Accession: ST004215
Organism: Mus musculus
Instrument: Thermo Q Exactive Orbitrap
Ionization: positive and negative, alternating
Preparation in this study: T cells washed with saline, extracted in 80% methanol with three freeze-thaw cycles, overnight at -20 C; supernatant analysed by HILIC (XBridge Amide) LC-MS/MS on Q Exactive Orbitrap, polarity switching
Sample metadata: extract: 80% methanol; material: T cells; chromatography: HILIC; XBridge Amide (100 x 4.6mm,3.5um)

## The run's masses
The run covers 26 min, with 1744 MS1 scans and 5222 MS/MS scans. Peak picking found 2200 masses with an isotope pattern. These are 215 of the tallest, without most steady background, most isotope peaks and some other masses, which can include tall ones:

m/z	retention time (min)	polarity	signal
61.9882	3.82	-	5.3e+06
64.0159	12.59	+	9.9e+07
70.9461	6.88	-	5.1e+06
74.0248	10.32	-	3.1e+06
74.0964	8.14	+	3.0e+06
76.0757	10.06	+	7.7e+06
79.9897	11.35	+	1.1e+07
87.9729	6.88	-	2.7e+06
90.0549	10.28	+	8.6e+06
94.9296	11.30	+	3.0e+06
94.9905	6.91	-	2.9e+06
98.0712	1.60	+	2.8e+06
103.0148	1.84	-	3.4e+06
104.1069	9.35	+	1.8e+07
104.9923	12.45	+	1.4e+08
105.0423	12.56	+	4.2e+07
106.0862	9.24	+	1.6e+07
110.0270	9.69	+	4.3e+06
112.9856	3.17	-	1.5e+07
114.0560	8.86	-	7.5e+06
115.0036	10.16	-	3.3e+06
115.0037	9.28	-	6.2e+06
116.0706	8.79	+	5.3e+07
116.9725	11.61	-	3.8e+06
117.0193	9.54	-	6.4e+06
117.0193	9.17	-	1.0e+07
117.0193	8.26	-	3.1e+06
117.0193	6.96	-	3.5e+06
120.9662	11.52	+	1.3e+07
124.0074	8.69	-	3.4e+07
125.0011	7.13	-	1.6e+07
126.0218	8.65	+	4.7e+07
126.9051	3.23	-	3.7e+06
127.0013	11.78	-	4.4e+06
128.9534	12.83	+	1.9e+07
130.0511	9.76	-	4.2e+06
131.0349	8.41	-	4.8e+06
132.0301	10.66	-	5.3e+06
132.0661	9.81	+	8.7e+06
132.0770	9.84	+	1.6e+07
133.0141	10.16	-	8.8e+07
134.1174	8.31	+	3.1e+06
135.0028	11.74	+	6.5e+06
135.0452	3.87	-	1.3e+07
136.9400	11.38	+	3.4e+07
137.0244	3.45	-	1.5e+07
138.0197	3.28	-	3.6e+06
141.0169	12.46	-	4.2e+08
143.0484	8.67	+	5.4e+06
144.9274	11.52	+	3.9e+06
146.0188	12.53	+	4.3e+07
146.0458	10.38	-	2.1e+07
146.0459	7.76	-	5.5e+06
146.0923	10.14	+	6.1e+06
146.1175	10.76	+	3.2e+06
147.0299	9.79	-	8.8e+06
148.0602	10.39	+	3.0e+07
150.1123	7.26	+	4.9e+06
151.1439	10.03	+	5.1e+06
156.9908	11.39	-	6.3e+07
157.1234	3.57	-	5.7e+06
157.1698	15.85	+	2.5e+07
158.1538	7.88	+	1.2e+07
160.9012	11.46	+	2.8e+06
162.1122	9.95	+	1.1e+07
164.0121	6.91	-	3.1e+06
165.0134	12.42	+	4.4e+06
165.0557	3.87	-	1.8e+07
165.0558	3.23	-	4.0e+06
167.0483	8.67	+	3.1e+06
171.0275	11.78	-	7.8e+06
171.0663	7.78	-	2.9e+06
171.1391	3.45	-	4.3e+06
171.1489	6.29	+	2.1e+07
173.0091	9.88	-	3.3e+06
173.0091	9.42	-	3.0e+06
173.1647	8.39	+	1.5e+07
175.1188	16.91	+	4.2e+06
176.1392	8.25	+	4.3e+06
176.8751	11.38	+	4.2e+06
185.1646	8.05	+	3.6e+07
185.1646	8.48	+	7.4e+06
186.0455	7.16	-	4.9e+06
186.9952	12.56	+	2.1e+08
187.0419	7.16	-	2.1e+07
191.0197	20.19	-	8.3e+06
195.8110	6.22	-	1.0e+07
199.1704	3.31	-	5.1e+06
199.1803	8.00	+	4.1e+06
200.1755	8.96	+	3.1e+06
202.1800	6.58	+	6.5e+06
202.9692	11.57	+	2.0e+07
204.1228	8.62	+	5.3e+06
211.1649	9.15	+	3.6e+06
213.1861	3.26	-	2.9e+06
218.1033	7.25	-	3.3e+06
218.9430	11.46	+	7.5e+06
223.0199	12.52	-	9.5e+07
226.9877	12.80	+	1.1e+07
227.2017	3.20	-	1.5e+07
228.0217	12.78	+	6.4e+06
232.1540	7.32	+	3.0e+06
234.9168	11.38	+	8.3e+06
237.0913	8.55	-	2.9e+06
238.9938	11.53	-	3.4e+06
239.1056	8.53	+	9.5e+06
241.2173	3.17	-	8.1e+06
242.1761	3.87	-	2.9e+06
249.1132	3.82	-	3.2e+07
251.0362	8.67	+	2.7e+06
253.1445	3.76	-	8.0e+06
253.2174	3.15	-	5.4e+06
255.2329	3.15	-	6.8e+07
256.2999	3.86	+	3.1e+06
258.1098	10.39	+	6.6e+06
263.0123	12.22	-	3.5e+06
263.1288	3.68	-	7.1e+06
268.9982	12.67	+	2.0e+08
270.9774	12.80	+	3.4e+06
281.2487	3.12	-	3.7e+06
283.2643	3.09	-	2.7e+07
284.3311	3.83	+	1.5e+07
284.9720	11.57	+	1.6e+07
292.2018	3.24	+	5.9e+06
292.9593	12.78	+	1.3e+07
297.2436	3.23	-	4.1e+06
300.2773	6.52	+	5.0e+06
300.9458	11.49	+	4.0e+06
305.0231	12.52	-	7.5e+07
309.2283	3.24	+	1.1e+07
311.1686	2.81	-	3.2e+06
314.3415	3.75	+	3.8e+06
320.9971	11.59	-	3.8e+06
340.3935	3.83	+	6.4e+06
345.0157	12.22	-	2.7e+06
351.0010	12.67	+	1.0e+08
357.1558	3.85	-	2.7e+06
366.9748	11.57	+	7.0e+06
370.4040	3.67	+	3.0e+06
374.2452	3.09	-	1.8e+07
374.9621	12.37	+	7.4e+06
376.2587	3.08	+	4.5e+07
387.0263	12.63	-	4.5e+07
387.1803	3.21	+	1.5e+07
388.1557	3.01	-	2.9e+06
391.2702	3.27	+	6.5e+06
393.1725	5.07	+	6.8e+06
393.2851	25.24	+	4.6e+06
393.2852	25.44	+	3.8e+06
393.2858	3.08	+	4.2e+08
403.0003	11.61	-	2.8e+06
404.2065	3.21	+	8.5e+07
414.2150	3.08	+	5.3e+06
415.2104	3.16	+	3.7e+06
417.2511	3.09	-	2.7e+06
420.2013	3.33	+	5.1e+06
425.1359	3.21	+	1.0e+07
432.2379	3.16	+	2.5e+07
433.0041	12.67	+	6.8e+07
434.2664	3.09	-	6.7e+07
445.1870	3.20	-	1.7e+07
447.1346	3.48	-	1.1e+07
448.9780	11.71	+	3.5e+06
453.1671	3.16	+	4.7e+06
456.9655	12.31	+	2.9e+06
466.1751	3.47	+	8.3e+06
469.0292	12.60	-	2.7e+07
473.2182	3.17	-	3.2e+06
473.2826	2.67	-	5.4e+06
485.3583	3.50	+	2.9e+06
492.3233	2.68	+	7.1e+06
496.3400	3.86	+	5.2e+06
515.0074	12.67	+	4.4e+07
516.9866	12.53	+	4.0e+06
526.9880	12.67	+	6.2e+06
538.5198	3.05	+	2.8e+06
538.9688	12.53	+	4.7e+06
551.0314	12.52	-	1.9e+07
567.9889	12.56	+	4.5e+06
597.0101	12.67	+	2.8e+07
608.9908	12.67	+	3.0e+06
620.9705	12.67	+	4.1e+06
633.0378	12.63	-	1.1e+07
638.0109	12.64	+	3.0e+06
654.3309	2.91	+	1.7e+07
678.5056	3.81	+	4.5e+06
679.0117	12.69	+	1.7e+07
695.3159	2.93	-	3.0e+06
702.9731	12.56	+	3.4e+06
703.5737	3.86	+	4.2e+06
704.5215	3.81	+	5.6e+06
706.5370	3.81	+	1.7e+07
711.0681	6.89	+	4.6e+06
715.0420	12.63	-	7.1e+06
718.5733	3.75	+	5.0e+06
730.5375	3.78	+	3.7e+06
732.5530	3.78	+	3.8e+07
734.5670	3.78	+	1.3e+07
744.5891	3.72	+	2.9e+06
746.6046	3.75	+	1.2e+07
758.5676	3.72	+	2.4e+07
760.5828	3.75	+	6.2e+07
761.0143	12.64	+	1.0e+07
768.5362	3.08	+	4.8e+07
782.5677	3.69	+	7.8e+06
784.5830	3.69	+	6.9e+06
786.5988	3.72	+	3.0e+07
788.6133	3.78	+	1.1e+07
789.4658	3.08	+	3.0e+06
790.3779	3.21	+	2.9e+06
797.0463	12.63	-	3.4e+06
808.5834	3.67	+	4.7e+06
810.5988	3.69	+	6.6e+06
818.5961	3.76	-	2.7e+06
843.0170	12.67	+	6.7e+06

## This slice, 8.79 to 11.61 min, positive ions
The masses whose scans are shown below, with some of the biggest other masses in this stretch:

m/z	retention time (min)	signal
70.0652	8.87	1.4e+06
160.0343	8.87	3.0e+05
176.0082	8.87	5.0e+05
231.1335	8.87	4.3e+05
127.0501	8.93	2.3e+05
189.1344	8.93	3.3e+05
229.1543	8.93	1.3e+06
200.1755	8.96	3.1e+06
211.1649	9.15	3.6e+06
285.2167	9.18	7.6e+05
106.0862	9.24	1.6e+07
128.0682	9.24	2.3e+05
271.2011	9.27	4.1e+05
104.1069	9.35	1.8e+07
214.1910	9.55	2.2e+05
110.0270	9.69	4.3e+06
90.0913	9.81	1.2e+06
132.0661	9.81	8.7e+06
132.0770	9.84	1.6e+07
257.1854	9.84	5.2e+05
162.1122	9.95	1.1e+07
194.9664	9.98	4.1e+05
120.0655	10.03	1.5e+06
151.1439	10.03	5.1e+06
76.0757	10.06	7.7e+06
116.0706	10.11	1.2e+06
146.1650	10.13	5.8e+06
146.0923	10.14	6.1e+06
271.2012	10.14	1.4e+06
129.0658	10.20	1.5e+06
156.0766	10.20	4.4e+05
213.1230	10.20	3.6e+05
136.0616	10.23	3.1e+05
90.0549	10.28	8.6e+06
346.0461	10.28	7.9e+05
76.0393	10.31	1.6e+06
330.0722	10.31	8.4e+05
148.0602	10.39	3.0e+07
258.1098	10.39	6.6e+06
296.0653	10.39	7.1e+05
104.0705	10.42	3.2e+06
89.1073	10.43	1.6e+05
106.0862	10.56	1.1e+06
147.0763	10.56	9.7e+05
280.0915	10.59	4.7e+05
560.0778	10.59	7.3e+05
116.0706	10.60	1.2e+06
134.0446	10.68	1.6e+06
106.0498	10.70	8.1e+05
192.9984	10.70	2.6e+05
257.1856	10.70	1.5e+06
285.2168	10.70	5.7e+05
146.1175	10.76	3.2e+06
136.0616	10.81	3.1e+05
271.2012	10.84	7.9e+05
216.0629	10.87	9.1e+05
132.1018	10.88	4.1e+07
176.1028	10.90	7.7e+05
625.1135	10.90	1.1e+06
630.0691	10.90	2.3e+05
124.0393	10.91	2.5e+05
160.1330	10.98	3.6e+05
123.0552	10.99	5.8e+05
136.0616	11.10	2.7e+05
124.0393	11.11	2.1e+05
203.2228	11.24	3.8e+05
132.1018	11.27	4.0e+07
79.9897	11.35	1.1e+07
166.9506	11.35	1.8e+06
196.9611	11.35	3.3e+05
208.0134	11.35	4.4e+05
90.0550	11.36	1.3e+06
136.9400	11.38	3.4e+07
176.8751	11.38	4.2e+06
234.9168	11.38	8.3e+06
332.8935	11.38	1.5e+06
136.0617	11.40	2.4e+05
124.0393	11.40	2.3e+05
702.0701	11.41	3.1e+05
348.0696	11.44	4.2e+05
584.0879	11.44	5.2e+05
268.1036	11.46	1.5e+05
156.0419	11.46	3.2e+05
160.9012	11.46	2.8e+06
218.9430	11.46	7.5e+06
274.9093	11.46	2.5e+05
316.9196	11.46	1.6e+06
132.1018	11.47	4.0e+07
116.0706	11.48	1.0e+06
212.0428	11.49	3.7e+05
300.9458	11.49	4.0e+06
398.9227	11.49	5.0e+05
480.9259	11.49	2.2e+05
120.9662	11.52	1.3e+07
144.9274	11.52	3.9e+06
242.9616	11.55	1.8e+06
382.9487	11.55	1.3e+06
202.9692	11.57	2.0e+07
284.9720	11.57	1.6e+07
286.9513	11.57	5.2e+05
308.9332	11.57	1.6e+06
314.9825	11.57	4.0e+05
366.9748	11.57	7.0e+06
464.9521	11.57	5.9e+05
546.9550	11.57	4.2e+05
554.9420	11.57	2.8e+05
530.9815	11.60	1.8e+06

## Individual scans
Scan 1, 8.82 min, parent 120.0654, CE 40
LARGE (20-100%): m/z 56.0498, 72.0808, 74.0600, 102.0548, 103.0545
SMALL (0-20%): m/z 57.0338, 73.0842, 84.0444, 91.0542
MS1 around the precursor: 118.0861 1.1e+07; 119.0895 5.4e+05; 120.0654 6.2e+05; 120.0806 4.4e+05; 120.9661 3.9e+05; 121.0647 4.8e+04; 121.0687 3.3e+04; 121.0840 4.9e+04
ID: Putatively threonine (C4H9NO3, [M+H]+): CC(O)C(N)C(=O)O Could also be N-Methylserine (CNC(CO)C(=O)O). Compound class: Carboxylic acids and derivatives.
Peaks: 56.0498 C3H6N+ loss of CH2O2 + H2O | 74.0600 C3H8NO+ loss of CH2O2 | 84.0444 C4H6NO+ loss of 2 H2O | 102.0548 C4H8NO2+ loss of H2O

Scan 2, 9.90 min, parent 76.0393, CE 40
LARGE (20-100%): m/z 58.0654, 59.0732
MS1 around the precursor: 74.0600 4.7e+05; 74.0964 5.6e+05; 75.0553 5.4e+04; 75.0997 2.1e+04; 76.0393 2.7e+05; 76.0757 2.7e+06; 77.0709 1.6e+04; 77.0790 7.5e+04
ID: Composition C2H6NO2+; not identified further. Some main peaks are unassigned, so the spectrum may be mixed. The spectrum may be mixed.

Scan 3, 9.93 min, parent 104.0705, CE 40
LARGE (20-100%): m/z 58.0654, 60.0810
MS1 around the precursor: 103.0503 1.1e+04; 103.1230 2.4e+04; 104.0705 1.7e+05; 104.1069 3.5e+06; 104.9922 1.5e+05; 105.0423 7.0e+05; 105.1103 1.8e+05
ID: C4H10NO2+; most likely C4H9NO2 as [M+H]+. No structure assigned. (p = 0.86) Likely class: Carboxylic acids and derivatives. The spectrum may be mixed.
Structure candidates, most likely first: 2-aminobutyric acid, CCC(N)C(=O)O as [M+H]+ (0.13) | N-Ethylglycine, CCNCC(=O)O as [M+H]+ (0.07) | carboxy(trimethyl)azanium, C[N+](C)(C)C(=O)O as [M]+ (0.05) | Dimethylglycine, CN(C)CC(=O)O as [M+H]+ (0.04) | N-Methyl-alanine, CNC(C)C(=O)O as [M+H]+ (0.03) | other (0.68)
Peaks: 58.0654 C3H8N+ loss of CH2O2 | 60.0810 C3H10N+ loss of CO2

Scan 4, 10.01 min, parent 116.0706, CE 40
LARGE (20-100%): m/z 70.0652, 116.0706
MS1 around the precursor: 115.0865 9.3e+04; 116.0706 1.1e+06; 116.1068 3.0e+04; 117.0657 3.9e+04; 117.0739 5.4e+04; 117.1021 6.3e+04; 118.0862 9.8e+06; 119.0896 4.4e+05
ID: Composition C5H10NO2+; not identified further. A better scan would help confirm this. (p = 0.98).
Structure candidates for C5H9NO2 [M+H]+, most likely first: Proline, O=C(O)C1CCCN1 (0.32) | other (0.68)
Peaks: 70.0652 C4H8N+ loss of CH2O2 | 116.0706 C5H10NO2+ precursor

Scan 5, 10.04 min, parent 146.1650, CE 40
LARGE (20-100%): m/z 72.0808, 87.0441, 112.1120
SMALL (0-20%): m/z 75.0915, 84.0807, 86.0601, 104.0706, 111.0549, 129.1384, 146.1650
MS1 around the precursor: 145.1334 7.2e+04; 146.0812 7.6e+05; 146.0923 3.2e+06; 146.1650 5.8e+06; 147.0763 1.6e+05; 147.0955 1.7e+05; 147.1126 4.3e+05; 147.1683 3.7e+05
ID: [M+H]+ of C7H19N3; probably spermidine, NCCCCNCCCN or a near isomer. (p = 0.77).
Structure candidates for C7H19N3 [M+H]+, most likely first: spermidine, NCCCCNCCCN (0.43) | other (0.57)
Peaks: 72.0808 C4H10N+ loss of C3H10N2 | 75.0915 C3H11N2+ loss of C4H9N | 129.1384 C7H17N2+ loss of NH3 | 146.1650 C7H20N3+ precursor

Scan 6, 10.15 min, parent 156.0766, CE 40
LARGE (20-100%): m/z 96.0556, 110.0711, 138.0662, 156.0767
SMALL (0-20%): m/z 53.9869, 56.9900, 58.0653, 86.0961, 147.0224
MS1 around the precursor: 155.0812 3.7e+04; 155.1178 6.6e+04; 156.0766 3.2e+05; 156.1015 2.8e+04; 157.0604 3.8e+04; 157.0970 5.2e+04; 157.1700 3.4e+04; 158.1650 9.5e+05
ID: C6H10N3O2+; most likely C6H9N3O2 as [M+H]+. No structure assigned. (p = 0.96).
Peaks: 96.0556 C4H6N3+ loss of C2H4O2 | 110.0711 C5H8N3+ loss of CH2O2 | 138.0662 C6H8N3O+ loss of H2O | 156.0767 C6H10N3O2+ precursor

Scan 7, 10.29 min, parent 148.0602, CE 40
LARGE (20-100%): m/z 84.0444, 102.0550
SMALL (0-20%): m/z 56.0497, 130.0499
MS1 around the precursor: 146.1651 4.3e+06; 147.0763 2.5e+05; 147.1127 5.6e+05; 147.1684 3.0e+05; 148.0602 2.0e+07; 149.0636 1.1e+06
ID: glutamic acid, C5H9NO4, [M+H]+, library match (level 2). SMILES NC(CCC(=O)O)C(=O)O.
Peaks: 56.0497 C3H6N+ loss of C2H4O4 | 84.0444 C4H6NO+ loss of CH2O2 + H2O | 102.0550 C4H8NO2+ loss of CH2O2 | 130.0499 C5H8NO3+ loss of H2O

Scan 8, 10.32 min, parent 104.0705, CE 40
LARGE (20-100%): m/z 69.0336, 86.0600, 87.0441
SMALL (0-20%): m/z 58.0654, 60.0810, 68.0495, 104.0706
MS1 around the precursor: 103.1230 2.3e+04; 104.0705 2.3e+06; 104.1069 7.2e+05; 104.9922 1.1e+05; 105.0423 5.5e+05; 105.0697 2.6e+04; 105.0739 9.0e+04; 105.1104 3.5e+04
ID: Level 2: gamma-Aminobutyric acid | C4H9NO2 | [M+H]+ | C(CCN)C(=O)O Alternative with the same formula: 3-aminoisobutanoic acid (CC(CN)C(=O)O). Belongs to Organic acids and derivatives > Carboxylic acids and derivatives.
Peaks: 60.0810 C3H10N+ loss of CO2 | 68.0495 C4H6N+ loss of 2 H2O | 69.0336 C4H5O+ loss of H2O + NH3 | 86.0600 C4H8NO+ loss of H2O | 87.0441 C4H7O2+ loss of NH3 | 104.0706 C4H10NO2+ precursor

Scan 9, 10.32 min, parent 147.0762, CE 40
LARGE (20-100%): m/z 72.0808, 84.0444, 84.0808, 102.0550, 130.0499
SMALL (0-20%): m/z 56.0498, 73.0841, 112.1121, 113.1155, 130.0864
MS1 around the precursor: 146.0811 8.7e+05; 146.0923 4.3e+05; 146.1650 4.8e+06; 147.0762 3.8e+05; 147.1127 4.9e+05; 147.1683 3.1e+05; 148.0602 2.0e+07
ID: Tentative: Glutamine (C5H10N2O3, [M+H]+), N=C(O)CCC(N)C(=O)O, or a close isomer.
Peaks: 56.0498 C3H6N+ loss of C2H5NO3 | 84.0444 C4H6NO+ loss of CH5NO2 | 102.0550 C4H8NO2+ loss of CH3NO | 130.0499 C5H8NO3+ loss of NH3

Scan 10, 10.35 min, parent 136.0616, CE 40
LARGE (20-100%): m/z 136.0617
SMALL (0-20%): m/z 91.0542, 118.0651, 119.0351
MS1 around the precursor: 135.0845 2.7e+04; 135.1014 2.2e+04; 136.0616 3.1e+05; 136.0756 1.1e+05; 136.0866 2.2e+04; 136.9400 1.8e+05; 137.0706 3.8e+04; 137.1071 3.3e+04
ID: Composition C5H6N5+; not identified further.

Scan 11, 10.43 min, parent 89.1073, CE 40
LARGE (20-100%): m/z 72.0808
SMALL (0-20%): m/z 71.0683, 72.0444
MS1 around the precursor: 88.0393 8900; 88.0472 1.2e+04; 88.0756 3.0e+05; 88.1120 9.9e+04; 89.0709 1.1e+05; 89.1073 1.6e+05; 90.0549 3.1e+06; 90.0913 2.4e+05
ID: Tentatively Putrescine, NCCCCN or a related isomer (C4H12N2, [M+H]+). (p = 0.62). Likely class: Organonitrogen compounds.
Structure candidates for C4H12N2 [M+H]+, most likely first: Putrescine, NCCCCN (0.46) | other (0.54)
Peaks: 72.0808 C4H10N+ loss of NH3

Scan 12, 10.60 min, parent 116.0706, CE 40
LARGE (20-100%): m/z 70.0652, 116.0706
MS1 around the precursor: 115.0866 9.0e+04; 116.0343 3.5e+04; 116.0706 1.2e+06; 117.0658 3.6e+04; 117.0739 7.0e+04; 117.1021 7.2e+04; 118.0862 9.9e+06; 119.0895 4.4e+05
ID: [M+H]+ of C5H9NO2, probably Proline, O=C(O)C1CCCN1. (p = 0.86). Likely class: Carboxylic acids and derivatives. A better scan would help confirm this.
Structure candidates for C5H9NO2 [M+H]+, most likely first: Proline, O=C(O)C1CCCN1 (0.86) | other (0.14)
Peaks: 70.0652 C4H8N+ pyrrolinium (proline/pyrrolidine immonium) | 116.0706 C5H10NO2+ precursor

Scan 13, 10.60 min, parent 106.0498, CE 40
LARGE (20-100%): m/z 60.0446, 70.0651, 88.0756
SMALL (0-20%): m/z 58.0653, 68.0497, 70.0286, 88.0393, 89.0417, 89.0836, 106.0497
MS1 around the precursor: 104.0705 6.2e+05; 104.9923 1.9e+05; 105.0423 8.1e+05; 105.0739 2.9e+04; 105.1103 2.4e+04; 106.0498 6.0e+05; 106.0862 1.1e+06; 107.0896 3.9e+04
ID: [M+H]+ of C3H7NO3, probably SERINE, NC(CO)C(=O)O. The spectrum may be mixed.

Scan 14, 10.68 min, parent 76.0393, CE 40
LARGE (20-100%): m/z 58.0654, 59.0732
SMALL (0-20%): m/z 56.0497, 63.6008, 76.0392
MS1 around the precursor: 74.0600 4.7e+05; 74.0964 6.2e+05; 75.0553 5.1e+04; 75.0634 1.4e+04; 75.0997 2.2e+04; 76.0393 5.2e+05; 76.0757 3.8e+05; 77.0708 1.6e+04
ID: Best ion formula, uncertain: C2H6NO2+. Some main peaks are unassigned, so the spectrum may be mixed.

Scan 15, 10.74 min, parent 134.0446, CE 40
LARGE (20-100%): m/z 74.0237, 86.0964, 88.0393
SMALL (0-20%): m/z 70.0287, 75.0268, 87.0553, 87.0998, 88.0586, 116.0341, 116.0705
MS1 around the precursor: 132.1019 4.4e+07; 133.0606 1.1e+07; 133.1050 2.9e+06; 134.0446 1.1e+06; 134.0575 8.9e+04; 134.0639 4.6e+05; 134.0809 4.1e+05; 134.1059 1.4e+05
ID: Aspartic acid, NC(CC(=O)O)C(=O)O; C4H7NO4, [M+H]+. No standard was run. (p = 0.92).
Structure candidates for C4H7NO4 [M+H]+, most likely first: Aspartic acid, NC(CC(=O)O)C(=O)O (0.92) | other (0.08)
Peaks: 70.0287 C3H4NO+ loss of CH2O2 + H2O | 74.0237 C2H4NO2+ loss of C2H4O2 | 88.0393 C3H6NO2+ loss of CH2O2 | 116.0341 C4H6NO3+ loss of H2O

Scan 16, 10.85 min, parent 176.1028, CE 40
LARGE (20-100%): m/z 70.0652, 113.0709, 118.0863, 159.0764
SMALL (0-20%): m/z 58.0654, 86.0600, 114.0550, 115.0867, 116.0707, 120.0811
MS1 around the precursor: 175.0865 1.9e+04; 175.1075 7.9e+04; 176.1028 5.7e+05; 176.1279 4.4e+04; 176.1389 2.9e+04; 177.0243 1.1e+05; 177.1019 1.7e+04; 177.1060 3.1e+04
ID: [M+H]+ of Citrulline (C6H13N3O3); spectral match. NC(=O)NCCCC(N)C(=O)O Stereochemistry is not determined.
Peaks: 70.0652 C4H8N+ | 113.0709 C5H9N2O+ loss of CH5NO2 | 114.0550 C5H8NO2+ loss of CH6N2O | 115.0867 C5H11N2O+ loss of CH3NO2 | 116.0707 C5H10NO2+ (*CCCC(N)C(=O)O) | 159.0764 C6H11N2O3+ loss of NH3

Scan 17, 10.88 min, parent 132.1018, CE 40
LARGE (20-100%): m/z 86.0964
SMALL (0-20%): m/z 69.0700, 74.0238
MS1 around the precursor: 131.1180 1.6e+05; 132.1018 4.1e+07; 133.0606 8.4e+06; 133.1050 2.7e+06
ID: C6H14NO2+; most likely C6H13NO2 as [M+H]+. No structure assigned. (p = 0.78). Likely class: Carboxylic acids and derivatives.
Structure candidates for C6H13NO2 [M+H]+, most likely first: Leucine, CC(C)CC(N)C(=O)O (0.36) | Isoleucine, CCC(C)C(N)C(=O)O (0.09) | other (0.55)
Peaks: 86.0964 C5H12N+ loss of CH2O2

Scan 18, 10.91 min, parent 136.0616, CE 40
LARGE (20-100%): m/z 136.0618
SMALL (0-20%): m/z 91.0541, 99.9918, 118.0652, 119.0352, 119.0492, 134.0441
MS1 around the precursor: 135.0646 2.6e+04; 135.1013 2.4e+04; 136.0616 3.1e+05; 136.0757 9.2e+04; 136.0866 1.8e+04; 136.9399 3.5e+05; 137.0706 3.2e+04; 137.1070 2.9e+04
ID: Composition C5H6N5+; not identified further.

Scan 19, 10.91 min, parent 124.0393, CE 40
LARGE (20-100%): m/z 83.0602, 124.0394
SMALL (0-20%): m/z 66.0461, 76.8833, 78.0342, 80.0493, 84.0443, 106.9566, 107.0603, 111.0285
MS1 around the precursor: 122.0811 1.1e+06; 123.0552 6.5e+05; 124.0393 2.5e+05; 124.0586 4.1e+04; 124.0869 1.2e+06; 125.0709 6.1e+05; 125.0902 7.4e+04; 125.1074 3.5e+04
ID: Best ion formula, uncertain: C6H6NO2+. A better scan would help confirm this. The spectrum may be mixed.

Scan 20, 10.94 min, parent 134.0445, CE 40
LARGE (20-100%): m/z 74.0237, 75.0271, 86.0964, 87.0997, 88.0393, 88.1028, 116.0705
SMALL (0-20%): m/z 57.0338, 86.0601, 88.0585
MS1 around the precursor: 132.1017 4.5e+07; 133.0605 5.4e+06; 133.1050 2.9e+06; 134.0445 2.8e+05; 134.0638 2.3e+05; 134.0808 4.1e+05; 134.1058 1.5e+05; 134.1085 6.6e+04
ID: [M+H]+ of C4H7NO4, probably Aspartic acid, NC(CC(=O)O)C(=O)O. The spectrum may be mixed.

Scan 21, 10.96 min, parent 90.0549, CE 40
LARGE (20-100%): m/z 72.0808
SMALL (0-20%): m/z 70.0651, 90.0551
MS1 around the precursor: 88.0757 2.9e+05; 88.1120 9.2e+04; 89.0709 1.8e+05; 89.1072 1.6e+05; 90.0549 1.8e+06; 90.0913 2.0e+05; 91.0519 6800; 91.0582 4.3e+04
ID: Composition C3H8NO2+; not identified further. Some main peaks are unassigned, so the spectrum may be mixed.

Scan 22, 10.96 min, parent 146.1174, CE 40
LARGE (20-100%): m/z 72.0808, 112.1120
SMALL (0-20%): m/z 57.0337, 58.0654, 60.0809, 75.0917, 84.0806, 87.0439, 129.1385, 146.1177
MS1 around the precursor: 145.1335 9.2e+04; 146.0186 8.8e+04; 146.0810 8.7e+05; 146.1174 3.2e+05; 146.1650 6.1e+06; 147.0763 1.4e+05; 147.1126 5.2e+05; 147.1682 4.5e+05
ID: Composition C7H16NO2+; not identified further. (p = 1.00). Likely class: Carboxylic acids and derivatives.
Peaks: 58.0654 C3H8N+ loss of C4H8O2 | 72.0808 C4H10N+ loss of C3H6O2 | 84.0806 C5H10N+ loss of C2H6O2 | 146.1177 C7H16NO2+ precursor

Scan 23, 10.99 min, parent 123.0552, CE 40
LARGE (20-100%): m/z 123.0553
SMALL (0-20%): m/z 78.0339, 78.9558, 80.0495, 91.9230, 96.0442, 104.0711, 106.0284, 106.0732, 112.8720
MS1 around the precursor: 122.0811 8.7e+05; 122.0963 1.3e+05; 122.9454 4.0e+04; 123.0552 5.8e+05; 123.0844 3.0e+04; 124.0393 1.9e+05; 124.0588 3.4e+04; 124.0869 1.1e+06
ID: [M+H]+ of C6H6N2O; probably Nicotinamide, NC(=O)c1cccnc1 or a near isomer. (p = 0.72). Likely class: Pyridines and derivatives.
Structure candidates for C6H6N2O [M+H]+, most likely first: Nicotinamide, NC(=O)c1cccnc1 (0.43) | other (0.57)
Peaks: 78.0339 C5H4N+ loss of CH3NO | 80.0495 C5H6N+ loss of HNCO | 96.0442 C5H6NO+ loss of HCN | 106.0284 C6H4NO+ loss of NH3 | 123.0553 C6H7N2O+ precursor

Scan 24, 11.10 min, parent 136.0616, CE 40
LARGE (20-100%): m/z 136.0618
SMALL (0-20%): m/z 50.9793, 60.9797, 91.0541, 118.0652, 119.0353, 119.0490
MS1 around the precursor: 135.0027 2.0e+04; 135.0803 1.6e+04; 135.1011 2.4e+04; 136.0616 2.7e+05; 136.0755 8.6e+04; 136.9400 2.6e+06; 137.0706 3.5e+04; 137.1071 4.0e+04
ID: Composition C5H6N5+; not identified further. Possibly formed in the source.

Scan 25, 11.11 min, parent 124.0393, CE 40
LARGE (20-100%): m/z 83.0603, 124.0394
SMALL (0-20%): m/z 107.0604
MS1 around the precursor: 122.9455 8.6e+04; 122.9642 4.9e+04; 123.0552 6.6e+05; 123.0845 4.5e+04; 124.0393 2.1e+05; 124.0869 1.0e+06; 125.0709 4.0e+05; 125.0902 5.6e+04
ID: Best ion formula, uncertain: C6H6NO2+. The spectrum may be mixed.

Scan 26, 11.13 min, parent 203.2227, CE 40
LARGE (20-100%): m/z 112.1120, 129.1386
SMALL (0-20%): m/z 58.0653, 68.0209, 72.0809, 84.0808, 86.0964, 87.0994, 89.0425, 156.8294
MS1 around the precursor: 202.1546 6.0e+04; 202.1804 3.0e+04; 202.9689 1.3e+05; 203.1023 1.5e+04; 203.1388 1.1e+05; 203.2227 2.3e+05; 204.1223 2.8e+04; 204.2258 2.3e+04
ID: Composition C10H27N4+; not identified further. Some main peaks are unassigned, so the spectrum may be mixed. The spectrum may be mixed.

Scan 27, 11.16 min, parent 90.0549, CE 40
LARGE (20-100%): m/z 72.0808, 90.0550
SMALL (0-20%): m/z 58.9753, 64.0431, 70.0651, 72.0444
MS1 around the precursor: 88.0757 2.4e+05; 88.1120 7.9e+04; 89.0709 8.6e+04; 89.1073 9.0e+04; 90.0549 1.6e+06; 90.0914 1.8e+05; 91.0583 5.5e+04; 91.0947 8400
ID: Composition C3H8NO2+; not identified further. Some main peaks are unassigned, so the spectrum may be mixed.

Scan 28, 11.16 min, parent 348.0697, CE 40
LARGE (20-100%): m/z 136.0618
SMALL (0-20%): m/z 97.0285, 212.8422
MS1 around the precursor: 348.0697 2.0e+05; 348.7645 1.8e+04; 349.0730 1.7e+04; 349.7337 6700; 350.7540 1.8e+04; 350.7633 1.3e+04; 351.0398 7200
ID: Tentatively adenosine 5'-monophosphate, Nc1ncnc2c1ncn2C1OC(COP(=O)(O)O)C(O)C1O or a related isomer (C10H14N5O7P, [M+H]+). (p = 0.52).
Structure candidates for C10H14N5O7P [M+H]+, most likely first: adenosine 5'-monophosphate, Nc1ncnc2c1ncn2C1OC(COP(=O)(O)O)C(O)C1O (0.48) | 2'-Adenylic acid, Nc1ncnc2c1ncn2C1OC(CO)C(O)C1OP(=O)(O)O (0.08) | other (0.44)
Peaks: 97.0285 C5H5O2+ | 136.0618 C5H6N5+

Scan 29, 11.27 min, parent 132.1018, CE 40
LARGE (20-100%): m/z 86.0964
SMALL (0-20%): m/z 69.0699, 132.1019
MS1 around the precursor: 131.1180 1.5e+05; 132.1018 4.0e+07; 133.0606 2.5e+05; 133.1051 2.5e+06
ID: C6H14NO2+; most likely C6H13NO2 as [M+H]+. No structure assigned. (p = 0.80). Likely class: Carboxylic acids and derivatives.
Structure candidates for C6H13NO2 [M+H]+, most likely first: Leucine, CC(C)CC(N)C(=O)O (0.30) | Norleucine, CCCCC(N)C(=O)O (0.07) | other (0.63)
Peaks: 69.0699 C5H9+ loss of CH5NO2 | 86.0964 C5H12N+ loss of CH2O2 | 132.1019 C6H14NO2+ precursor

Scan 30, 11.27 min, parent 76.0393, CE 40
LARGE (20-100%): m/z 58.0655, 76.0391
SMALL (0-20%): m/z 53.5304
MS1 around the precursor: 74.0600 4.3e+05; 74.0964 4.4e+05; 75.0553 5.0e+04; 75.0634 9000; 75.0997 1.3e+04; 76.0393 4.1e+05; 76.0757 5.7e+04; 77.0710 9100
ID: Composition C2H6NO2+; not identified further. A better scan would help confirm this. Some main peaks are unassigned, so the spectrum may be mixed.

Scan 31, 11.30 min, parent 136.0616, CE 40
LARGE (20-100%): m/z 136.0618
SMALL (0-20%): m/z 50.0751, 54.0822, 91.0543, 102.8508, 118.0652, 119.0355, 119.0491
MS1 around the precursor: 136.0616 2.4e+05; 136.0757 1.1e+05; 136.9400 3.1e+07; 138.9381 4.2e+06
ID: Composition C5H6N5+; not identified further. Possibly formed in the source.

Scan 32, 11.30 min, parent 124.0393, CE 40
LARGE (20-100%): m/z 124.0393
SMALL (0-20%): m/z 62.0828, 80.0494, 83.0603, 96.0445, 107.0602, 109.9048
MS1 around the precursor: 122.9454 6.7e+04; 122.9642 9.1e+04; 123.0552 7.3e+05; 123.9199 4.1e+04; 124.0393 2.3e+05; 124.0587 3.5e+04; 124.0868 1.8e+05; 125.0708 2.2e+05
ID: Composition C6H6NO2+; not identified further. The spectrum may be mixed.

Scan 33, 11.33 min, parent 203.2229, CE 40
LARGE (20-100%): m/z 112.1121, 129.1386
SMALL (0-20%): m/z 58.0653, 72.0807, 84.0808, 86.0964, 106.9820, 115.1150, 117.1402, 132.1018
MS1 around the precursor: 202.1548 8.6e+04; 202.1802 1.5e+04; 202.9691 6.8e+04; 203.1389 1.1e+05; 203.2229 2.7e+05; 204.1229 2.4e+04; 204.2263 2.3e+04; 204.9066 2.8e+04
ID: Composition C10H27N4+; not identified further. Some main peaks are unassigned, so the spectrum may be mixed.

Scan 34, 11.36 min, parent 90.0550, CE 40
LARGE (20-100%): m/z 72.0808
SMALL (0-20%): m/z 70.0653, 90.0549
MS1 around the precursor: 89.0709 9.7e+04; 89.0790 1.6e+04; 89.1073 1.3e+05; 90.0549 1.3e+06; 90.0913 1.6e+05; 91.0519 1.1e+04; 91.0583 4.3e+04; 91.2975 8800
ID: Composition C3H8NO2+; not identified further. Some main peaks are unassigned, so the spectrum may be mixed.

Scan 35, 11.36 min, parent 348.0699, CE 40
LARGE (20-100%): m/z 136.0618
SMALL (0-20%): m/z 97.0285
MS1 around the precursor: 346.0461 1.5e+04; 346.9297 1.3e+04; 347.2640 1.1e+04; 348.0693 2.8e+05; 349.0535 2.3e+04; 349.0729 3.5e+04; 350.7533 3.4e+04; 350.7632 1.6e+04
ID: Tentatively adenosine 5'-monophosphate, Nc1ncnc2c1ncn2C1OC(COP(=O)(O)O)C(O)C1O or a related isomer (C10H14N5O7P, [M+H]+). (p = 0.63).
Structure candidates for C10H14N5O7P [M+H]+, most likely first: adenosine 5'-monophosphate, Nc1ncnc2c1ncn2C1OC(COP(=O)(O)O)C(O)C1O (0.48) | 2'-Adenylic acid, Nc1ncnc2c1ncn2C1OC(CO)C(O)C1OP(=O)(O)O (0.14) | 3'-AMP, Nc1ncnc2c1ncn2C1OC(CO)C(OP(=O)(O)O)C1O (0.05) | N=c1ncn(C2OC(COP(=O)(O)O)C(O)C2O)c2nc[nH]c12 (0.04) | 9-(5-O-phosphono-ribofuranosyl)-9H-purin-2-amine, Nc1ncc2ncn(C3OC(COP(=O)(O)O)C(O)C3O)c2n1 (0.03) | other (0.26)
Peaks: 97.0285 C5H5O2+ | 136.0618 C5H6N5+

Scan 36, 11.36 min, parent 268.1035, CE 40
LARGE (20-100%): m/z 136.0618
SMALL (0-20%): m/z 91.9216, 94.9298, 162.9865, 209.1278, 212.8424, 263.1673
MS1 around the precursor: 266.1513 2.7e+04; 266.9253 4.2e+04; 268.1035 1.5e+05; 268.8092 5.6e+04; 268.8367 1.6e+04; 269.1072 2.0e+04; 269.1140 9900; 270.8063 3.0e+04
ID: Tentatively Adenosine, Nc1ncnc2c1ncn2C1OC(CO)C(O)C1O (C10H13N5O4, [M+H]+). (p = 0.53). Likely class: Purine nucleosides.
Structure candidates for C10H13N5O4 [M+H]+, most likely first: Adenosine, Nc1ncnc2c1ncn2C1OC(CO)C(O)C1O (0.53) | 2-(6-aminopurin-9-yl)-5-methoxyoxolane-3,4-diol, COC1OC(n2cnc3c(N)ncnc32)C(O)C1O (0.11) | other (0.36)
Peaks: 136.0618 C5H6N5+

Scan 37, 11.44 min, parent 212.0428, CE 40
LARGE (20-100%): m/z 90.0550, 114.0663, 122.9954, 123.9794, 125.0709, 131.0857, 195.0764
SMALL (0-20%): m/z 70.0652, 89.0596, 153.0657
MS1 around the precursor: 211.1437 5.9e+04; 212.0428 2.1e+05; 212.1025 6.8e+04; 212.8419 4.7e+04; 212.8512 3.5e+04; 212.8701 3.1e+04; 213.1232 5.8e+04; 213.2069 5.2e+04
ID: [M+H]+ of C4H10N3O5P, probably Phosphocreatine, CN(CC(=O)O)C(=N)NP(=O)(O)O. (p = 0.86). Likely class: Carboxylic acids and derivatives.
Structure candidates for C4H10N3O5P [M+H]+, most likely first: Phosphocreatine, CN(CC(=O)O)C(=N)NP(=O)(O)O (0.86) | other (0.14)
Peaks: 70.0652 C4H8N+ | 90.0550 C3H8NO2+ | 114.0663 C4H8N3O+ loss of H3PO4 | 123.9794 CH3NO4P+ loss of C3H8N2O

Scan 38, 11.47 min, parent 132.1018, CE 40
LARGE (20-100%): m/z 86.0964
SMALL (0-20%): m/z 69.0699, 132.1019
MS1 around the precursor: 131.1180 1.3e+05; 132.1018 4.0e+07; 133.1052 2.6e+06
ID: C6H14NO2+; most likely C6H13NO2 as [M+H]+. No structure assigned. (p = 0.78). Likely class: Carboxylic acids and derivatives.
Structure candidates for C6H13NO2 [M+H]+, most likely first: Leucine, CC(C)CC(N)C(=O)O (0.34) | Isoleucine, CCC(C)C(N)C(=O)O (0.07) | 3-aminopentan-3-yl formate, CCC(N)(CC)OC=O (0.03) | other (0.56)
Peaks: 86.0964 C5H12N+ loss of CH2O2 | 132.1019 C6H14NO2+ precursor

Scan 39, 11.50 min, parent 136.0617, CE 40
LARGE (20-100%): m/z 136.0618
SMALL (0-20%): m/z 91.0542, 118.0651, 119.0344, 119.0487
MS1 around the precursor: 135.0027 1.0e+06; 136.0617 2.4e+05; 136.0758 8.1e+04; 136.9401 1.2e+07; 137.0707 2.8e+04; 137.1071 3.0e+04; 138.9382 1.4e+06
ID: Composition C5H6N5+; not identified further. Possibly formed in the source.

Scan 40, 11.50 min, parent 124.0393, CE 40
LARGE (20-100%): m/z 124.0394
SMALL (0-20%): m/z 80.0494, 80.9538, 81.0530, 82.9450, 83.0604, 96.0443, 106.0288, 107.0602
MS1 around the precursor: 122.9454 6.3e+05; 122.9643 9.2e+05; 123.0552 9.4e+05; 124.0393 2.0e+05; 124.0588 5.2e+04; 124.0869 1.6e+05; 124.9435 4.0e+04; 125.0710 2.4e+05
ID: Tentatively nicotinic acid, O=C(O)c1cccnc1 (C6H5NO2, [M+H]+). The spectrum may be mixed.

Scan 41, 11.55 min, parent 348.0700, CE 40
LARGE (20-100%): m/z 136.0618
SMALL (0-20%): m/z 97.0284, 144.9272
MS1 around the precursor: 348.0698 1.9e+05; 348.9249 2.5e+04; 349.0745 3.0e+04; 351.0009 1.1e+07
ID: [M+H]+ of C10H14N5O7P, probably adenosine 5'-monophosphate, Nc1ncnc2c1ncn2C1OC(COP(=O)(O)O)C(O)C1O. (p = 0.76). Likely class: Purine nucleotides.
Structure candidates for C10H14N5O7P [M+H]+, most likely first: adenosine 5'-monophosphate, Nc1ncnc2c1ncn2C1OC(COP(=O)(O)O)C(O)C1O (0.76) | 2'-Adenylic acid, Nc1ncnc2c1ncn2C1OC(CO)C(O)C1OP(=O)(O)O (0.04) | 3'-AMP, Nc1ncnc2c1ncn2C1OC(CO)C(OP(=O)(O)O)C1O (0.03) | other (0.17)
Peaks: 97.0284 C5H5O2+ | 136.0618 C5H6N5+ protonated adenine

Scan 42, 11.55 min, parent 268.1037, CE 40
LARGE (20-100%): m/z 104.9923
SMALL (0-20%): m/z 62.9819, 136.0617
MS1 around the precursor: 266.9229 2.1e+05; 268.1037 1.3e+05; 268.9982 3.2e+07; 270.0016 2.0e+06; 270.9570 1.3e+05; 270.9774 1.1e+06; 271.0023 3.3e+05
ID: [M+H]+ of C10H13N5O4; probably Adenosine, Nc1ncnc2c1ncn2C1OC(CO)C(O)C1O or a near isomer. (p = 0.80).
Structure candidates for C10H13N5O4 [M+H]+, most likely first: Adenosine, Nc1ncnc2c1ncn2C1OC(CO)C(O)C1O (0.36) | other (0.64)
Peaks: 136.0617 C5H6N5+

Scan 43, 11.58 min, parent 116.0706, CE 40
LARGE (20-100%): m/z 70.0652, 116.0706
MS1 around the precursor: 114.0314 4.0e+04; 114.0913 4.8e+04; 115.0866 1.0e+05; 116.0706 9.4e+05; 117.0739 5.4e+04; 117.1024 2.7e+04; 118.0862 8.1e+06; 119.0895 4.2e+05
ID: [M+H]+ of C5H9NO2; probably Proline, O=C(O)C1CCCN1 or a near isomer. (p = 0.85). Likely class: Carboxylic acids and derivatives.
Structure candidates for C5H9NO2 [M+H]+, most likely first: Proline, O=C(O)C1CCCN1 (0.46) | other (0.54)
Peaks: 70.0652 C4H8N+ loss of CH2O2 | 116.0706 C5H10NO2+ precursor

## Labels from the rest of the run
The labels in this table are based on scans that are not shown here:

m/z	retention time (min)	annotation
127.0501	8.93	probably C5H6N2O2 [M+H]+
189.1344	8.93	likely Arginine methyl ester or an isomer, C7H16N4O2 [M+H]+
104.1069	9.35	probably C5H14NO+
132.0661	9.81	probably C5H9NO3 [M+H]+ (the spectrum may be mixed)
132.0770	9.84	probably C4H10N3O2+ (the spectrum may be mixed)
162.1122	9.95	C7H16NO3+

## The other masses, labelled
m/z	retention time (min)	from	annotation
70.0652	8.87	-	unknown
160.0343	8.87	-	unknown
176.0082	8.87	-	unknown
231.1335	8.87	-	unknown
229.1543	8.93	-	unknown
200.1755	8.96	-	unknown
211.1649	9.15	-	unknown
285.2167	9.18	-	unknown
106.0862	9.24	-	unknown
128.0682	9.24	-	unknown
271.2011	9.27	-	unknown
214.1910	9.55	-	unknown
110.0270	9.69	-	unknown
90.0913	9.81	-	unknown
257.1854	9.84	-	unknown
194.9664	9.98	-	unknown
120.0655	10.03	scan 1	putatively threonine or an isomer, C4H9NO3 [M+H]+
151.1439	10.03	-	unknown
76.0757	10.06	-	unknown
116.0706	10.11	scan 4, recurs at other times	probably C5H10NO2+ (perhaps background, or a peak's tail)
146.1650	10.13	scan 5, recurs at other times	likely spermidine or an isomer, C7H19N3 [M+H]+ (perhaps background, or a peak's tail)
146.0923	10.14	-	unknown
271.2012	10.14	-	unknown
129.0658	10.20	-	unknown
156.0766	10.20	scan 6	probably C6H9N3O2 [M+H]+
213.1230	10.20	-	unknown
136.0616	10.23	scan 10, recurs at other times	probably C5H6N5+ (perhaps background, or a peak's tail)
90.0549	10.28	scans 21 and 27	probably C3H8NO2+ (the spectrum may be mixed)
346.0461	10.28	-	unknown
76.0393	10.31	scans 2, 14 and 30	probably C2H6NO2+ (the spectrum may be mixed)
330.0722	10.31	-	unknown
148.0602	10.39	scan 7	putatively glutamic acid, C5H9NO4 [M+H]+
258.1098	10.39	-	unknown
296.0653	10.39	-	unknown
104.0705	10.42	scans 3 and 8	putatively gamma-Aminobutyric acid or an isomer, C4H9NO2 [M+H]+
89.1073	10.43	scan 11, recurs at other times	tentatively Putrescine or an isomer, C4H12N2 [M+H]+ (perhaps background, or a peak's tail)
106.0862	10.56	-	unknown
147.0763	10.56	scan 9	tentatively Glutamine or an isomer, C5H10N2O3 [M+H]+
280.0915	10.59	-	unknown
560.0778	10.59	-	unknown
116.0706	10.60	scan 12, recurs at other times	likely Proline, C5H9NO2 [M+H]+ (perhaps background, or a peak's tail)
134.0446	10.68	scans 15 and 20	Aspartic acid, C4H7NO4 [M+H]+
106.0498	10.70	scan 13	likely SERINE, C3H7NO3 [M+H]+ (the spectrum may be mixed)
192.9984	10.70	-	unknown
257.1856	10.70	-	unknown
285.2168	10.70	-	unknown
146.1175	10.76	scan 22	C7H16NO2+
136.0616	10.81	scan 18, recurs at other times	probably C5H6N5+ (perhaps background, or a peak's tail)
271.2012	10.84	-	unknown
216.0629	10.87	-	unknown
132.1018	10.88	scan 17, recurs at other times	probably C6H13NO2 [M+H]+ (perhaps background, or a peak's tail)
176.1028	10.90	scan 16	putatively Citrulline, C6H13N3O3 [M+H]+
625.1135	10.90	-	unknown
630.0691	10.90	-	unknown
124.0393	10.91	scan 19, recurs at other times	tentatively C6H6NO2+ (the spectrum may be mixed) (perhaps background, or a peak's tail)
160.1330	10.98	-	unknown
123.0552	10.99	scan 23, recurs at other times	likely Nicotinamide or an isomer, C6H6N2O [M+H]+ (perhaps background, or a peak's tail)
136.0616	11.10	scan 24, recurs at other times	probably C5H6N5+ (perhaps background, or a peak's tail)
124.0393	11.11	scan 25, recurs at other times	tentatively C6H6NO2+ (the spectrum may be mixed) (perhaps background, or a peak's tail)
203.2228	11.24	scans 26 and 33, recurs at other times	probably C10H27N4+ (the spectrum may be mixed) (perhaps background, or a peak's tail)
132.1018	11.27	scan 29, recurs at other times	probably C6H13NO2 [M+H]+ (perhaps background, or a peak's tail)
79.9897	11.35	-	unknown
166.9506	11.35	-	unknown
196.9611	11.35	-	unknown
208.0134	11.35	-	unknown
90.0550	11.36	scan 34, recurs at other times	probably C3H8NO2+ (the spectrum may be mixed) (perhaps background, or a peak's tail)
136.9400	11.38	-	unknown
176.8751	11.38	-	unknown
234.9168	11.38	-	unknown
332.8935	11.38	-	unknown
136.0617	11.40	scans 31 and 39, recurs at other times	probably C5H6N5+ (perhaps background, or a peak's tail)
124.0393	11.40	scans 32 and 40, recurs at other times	tentatively nicotinic acid, C6H5NO2 [M+H]+ (the spectrum may be mixed) (perhaps background, or a peak's tail)
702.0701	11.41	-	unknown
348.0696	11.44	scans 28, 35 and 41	likely adenosine 5'-monophosphate, C10H14N5O7P [M+H]+
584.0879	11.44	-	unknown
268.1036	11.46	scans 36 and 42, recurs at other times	likely Adenosine or an isomer, C10H13N5O4 [M+H]+ (perhaps background, or a peak's tail)
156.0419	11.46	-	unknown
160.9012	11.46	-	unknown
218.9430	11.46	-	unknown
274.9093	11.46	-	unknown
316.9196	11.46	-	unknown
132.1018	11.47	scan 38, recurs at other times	probably C6H13NO2 [M+H]+ (perhaps background, or a peak's tail)
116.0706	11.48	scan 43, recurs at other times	likely Proline or an isomer, C5H9NO2 [M+H]+ (perhaps background, or a peak's tail)
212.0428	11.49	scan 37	likely Phosphocreatine, C4H10N3O5P [M+H]+
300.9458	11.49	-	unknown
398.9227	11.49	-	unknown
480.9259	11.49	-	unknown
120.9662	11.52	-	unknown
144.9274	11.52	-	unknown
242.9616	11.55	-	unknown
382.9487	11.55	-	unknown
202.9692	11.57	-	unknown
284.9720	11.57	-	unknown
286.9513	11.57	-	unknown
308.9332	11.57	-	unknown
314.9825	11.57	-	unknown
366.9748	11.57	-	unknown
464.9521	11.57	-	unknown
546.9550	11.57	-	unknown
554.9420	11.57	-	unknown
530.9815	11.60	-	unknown